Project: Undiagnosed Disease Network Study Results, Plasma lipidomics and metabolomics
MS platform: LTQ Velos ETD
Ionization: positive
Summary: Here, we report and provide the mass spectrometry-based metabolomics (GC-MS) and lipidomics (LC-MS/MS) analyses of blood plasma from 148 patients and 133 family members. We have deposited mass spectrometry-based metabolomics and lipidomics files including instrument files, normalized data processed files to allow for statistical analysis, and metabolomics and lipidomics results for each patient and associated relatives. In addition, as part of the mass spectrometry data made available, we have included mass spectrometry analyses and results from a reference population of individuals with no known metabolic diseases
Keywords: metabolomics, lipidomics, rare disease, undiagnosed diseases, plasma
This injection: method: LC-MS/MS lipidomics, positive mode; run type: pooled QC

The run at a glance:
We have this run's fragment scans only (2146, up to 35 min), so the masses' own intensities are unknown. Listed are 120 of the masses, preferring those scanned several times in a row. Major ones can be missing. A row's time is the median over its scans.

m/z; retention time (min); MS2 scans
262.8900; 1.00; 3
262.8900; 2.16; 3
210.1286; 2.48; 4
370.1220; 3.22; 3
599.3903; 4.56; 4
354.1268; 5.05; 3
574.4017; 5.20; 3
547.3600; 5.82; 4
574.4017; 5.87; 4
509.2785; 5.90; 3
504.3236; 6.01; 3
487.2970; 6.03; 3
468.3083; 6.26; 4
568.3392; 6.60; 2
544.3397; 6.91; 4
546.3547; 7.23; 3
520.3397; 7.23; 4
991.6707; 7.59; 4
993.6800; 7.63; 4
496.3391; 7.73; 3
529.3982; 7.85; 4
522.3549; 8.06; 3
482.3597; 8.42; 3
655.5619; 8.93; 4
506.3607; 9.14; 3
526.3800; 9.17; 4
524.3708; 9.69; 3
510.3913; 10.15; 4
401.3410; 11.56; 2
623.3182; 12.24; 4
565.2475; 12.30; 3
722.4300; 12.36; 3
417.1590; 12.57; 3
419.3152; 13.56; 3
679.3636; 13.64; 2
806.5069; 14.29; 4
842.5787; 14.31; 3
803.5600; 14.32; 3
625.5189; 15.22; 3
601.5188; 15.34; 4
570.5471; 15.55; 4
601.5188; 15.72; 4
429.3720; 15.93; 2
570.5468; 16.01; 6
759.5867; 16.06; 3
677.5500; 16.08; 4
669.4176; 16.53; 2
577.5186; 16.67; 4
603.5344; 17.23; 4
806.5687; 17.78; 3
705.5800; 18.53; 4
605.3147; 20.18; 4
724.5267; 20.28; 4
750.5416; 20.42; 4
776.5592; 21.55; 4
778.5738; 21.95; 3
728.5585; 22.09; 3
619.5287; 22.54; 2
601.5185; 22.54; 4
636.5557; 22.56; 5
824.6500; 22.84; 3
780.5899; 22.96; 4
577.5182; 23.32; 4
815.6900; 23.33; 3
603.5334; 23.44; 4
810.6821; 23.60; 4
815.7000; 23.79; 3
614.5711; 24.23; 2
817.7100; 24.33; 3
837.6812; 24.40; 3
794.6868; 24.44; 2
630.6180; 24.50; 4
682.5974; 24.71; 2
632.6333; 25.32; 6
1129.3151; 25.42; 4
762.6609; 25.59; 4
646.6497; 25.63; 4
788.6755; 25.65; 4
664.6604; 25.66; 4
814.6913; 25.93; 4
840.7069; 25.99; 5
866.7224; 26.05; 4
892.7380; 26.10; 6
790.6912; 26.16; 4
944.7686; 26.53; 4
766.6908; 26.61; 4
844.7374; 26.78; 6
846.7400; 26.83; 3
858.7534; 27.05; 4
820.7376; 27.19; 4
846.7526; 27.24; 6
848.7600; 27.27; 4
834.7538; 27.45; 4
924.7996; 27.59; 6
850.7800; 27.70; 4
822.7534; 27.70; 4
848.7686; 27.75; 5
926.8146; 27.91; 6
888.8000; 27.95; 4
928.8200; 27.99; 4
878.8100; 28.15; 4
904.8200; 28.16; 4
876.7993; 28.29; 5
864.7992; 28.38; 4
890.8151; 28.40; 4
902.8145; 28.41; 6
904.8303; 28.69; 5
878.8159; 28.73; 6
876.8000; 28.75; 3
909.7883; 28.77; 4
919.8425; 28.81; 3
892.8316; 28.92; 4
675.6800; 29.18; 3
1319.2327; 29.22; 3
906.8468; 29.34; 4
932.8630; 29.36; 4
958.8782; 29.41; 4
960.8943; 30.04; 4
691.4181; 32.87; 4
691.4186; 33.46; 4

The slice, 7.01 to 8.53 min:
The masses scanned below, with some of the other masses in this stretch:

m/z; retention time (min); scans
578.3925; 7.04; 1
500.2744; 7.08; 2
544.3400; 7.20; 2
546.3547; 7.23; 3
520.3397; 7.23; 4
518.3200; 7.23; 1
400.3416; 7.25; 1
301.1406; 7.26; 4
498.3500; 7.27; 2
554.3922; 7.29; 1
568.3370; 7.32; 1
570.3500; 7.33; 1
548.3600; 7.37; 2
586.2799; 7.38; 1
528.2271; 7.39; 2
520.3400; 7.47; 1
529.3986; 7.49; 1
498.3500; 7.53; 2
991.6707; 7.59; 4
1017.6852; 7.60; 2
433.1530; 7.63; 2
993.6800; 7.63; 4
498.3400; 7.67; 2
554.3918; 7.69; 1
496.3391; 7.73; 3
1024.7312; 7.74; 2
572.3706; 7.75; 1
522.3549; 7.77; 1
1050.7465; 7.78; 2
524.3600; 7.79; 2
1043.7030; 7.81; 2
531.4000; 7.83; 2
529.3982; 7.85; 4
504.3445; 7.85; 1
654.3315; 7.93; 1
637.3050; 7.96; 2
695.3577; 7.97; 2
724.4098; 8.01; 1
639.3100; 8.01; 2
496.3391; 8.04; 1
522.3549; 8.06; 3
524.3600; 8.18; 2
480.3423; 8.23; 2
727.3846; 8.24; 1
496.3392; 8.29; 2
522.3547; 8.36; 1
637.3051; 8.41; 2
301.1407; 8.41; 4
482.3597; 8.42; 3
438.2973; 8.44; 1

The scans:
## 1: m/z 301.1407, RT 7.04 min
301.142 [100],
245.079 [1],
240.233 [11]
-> Composition C16H22NaO4+; not identified further. This ion alone may not settle the call.

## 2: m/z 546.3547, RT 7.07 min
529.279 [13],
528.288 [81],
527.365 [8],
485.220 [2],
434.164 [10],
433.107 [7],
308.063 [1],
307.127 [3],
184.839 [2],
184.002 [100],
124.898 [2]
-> Composition C28H53NO7P+; not identified further. A better scan would help confirm this. Much of the strong signal is not assigned to this ion.

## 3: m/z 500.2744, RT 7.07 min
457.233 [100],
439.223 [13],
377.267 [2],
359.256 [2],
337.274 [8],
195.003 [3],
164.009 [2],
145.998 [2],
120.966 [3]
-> Tentatively the lipid LPE 18:2 (C23H44NO7P, [M+Na]+).
Assigned peaks:
m/z 337.274 C21H37O3+ loss of C2H7NNaO4P
m/z 439.223 C21H37NaO6P+ loss of C2H7NO
m/z 457.233 C21H39NaO7P+ loss of C2H5N

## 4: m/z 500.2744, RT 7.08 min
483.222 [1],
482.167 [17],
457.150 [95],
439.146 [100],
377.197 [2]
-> Composition C23H44NNaO7P+; not identified further. A better scan would help confirm this. Much of the strong signal is not assigned to this ion.

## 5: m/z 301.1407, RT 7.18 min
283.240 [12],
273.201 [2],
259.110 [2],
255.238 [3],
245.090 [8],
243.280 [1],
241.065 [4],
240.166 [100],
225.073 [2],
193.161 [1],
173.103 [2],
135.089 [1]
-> Composition C16H22NaO4+; not identified further. This ion alone may not settle the call. Much of the strong signal is not assigned to this ion.

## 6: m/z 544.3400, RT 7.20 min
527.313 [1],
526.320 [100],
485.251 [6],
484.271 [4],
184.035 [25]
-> Composition C28H51NO7P+; not identified further. A better scan would help confirm this. Much of the strong signal is not assigned to this ion.

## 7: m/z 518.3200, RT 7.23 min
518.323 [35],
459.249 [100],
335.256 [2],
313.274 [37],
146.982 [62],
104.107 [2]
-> Tentatively the lipid LPC 16:0 (C24H50NO7P, [M+Na]+).
Assigned peaks:
m/z 146.982 C2H5NaO4P+
m/z 313.274 C19H37O3+
m/z 459.249 C21H41NaO7P+ loss of C3H9N
m/z 518.323 C24H50NNaO7P+ (precursor)

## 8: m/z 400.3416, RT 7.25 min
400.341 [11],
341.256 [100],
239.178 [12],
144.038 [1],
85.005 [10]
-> Composition C23H46NO4+; not identified further.

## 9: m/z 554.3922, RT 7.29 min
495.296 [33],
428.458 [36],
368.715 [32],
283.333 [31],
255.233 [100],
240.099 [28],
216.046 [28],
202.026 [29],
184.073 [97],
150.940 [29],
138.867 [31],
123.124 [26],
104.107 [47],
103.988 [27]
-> Tentative composition C26H57N3O7P+. A better scan would help confirm this.
Assigned peaks:
m/z 104.107 C5H14NO+
m/z 184.073 C5H15NO4P+
m/z 202.026 C7H9NO4P+
m/z 240.099 C8H19NO5P+
m/z 255.233 C16H31O2+

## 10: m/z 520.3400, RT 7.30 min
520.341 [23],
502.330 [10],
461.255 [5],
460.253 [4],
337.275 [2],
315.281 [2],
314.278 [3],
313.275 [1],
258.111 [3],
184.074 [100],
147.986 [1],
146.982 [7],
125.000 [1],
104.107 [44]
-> Likely formula C26H50NO7P ([M+H]+, ion C26H51NO7P+). Likely class: Glycerophospholipids.
Assigned peaks:
m/z 104.107 C5H14NO+
m/z 184.074 C5H15NO4P+
m/z 502.330 C26H49NO6P+ loss of H2O
m/z 520.341 C26H51NO7P+ (precursor)

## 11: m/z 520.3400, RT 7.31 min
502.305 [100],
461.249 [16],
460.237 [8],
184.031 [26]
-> Tentatively the lipid LPC 18:2 (C26H50NO7P, [M+H]+). A better scan would help confirm this.
Assigned peaks:
m/z 502.305 C26H47O7P+•

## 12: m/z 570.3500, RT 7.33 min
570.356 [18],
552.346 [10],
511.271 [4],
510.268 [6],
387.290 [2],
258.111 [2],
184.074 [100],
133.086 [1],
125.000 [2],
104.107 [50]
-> By mass alone: 104.107 C5H14NO+. Formula candidates: C30H49N3NaO6+ 0.16. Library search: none.

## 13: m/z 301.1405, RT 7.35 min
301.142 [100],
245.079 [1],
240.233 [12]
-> Composition C16H22NaO4+; not identified further. This ion alone may not settle the call.

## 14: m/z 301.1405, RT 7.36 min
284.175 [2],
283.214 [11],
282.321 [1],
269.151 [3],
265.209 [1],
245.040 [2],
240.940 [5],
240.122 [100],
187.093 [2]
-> Composition C16H22NaO4+; not identified further. This ion alone may not settle the call. Much of the strong signal is not assigned to this ion.

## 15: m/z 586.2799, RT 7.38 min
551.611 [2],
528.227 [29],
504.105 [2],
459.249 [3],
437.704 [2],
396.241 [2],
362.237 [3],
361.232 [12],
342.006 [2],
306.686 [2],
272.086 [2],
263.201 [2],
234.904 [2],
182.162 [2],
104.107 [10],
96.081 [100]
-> By mass alone: 104.107 C5H14NO+, 96.081 C6H10N+. No formula scored well. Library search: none.

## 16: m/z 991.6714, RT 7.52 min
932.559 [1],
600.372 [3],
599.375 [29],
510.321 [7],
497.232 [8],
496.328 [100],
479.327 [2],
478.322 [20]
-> Composition C48H101N2O14P2+; not identified further. A better scan would help confirm this.
Assigned peaks:
m/z 478.322 C24H50NO4P2+

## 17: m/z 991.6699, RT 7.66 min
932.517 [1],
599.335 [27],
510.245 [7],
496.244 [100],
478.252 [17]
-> Composition C48H101N2O14P2+; not identified further. A better scan would help confirm this.
Assigned peaks:
m/z 496.244 C18H44NO10P2+

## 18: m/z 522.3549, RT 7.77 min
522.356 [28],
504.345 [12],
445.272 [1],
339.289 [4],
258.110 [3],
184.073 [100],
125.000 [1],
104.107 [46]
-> LPC 18:1, C26H52NO7P, [M+H]+; lysophosphatidylcholine by its class-specific fragments.
Assigned peaks:
m/z 104.107 C5H14NO+
m/z 184.073 C5H15NO4P+
m/z 504.345 C26H51NO6P+ loss of H2O
m/z 522.356 C26H53NO7P+ (precursor)

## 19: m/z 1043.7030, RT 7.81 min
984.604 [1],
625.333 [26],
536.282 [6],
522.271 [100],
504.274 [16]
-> Appears at about the same time as scan 18, and the two masses fit one molecule, C26H52NO7P, as [M+H]+ there and [2M+H]+ here. That would make the ion C52H105N2O14P2+.

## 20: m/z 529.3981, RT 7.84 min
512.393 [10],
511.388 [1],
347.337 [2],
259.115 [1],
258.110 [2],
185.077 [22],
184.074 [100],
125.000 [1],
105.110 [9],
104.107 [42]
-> By mass alone: 104.107 C5H14NO+. Formula candidates: C25H58N2O7P+ 0.15. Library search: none.

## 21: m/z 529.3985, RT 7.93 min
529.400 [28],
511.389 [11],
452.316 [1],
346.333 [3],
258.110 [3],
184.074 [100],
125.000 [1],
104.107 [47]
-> Precursor loses H2O to 511.389. Formula candidates: C32H53N2O4+ 0.71; C25H58N2O7P+ 0.27. The first would be C32H52N2O4 as [M+H]+. Assuming C32H53N2O4+: fragments: 511.389 C32H51N2O3+, 104.107 C5H14NO+. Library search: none.

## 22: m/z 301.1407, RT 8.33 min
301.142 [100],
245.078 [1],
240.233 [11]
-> Composition C16H22NaO4+; not identified further. This ion alone may not settle the call.

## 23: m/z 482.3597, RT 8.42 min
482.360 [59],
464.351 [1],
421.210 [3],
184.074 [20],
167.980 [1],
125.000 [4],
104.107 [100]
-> Probably LPC O-16:0, C24H52NO6P, as [M+H]+.
Assigned peaks:
m/z 104.107 C5H14NO+
m/z 184.074 C5H15NO4P+
m/z 482.360 C24H53NO6P+ (precursor)

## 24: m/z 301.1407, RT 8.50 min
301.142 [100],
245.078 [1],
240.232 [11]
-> Composition C16H22NaO4+; not identified further. This ion alone may not settle the call.

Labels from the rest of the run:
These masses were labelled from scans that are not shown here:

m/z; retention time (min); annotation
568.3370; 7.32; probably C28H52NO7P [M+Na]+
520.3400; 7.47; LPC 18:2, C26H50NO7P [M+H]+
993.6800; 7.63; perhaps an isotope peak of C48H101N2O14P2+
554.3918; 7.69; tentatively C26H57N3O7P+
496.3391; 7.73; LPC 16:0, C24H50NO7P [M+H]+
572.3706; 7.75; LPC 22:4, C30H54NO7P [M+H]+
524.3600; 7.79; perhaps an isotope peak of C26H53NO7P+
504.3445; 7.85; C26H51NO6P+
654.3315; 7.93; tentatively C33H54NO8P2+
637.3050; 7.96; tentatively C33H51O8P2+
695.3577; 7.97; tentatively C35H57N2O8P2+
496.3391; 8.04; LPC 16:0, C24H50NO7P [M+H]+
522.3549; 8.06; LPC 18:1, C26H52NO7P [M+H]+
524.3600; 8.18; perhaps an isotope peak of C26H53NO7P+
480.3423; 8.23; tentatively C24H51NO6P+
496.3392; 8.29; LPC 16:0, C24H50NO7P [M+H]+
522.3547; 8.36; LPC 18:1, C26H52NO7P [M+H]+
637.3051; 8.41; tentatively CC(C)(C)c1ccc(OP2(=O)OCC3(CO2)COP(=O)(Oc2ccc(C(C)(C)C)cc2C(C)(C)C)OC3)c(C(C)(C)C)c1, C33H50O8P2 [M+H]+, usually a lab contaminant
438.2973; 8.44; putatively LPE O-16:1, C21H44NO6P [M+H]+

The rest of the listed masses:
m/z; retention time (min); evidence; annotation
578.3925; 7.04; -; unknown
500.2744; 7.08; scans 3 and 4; tentatively LPE 18:2, C23H44NO7P [M+Na]+
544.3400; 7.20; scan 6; probably C28H51NO7P+ (the spectrum may be mixed)
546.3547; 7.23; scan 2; probably C28H53NO7P+ (the spectrum may be mixed)
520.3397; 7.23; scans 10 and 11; tentatively LPC 18:2, C26H50NO7P [M+H]+
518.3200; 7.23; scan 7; tentatively LPC 16:0, C24H50NO7P [M+Na]+
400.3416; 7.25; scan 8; probably C23H46NO4+
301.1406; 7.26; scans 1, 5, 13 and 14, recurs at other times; probably C16H22NaO4+ (perhaps background, or a peak's tail)
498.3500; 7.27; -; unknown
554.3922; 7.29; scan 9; tentatively C26H57N3O7P+
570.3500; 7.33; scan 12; unknown
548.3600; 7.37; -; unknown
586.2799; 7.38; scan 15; unknown
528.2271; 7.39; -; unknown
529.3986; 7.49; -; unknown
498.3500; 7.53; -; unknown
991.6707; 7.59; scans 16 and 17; probably C48H101N2O14P2+
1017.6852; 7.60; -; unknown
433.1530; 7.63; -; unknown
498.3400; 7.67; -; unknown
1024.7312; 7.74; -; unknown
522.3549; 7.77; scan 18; LPC 18:1, C26H52NO7P [M+H]+
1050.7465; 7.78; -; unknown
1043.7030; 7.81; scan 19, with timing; probably [2M+H]+ of the molecule that gives 522.3549 (LPC 18:1)
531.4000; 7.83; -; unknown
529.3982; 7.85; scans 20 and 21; unknown
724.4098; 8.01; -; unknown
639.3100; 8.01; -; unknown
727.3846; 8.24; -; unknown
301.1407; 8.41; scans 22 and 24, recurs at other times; probably C16H22NaO4+ (perhaps background, or a peak's tail)
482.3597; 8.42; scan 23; likely LPC O-16:0, C24H52NO6P [M+H]+

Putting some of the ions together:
- At 7.77 min, 2 masses probably come from one molecule, LPC 18:1 (C26H52NO7P): 522.3549 [M+H]+ and 1043.7030 [2M+H]+.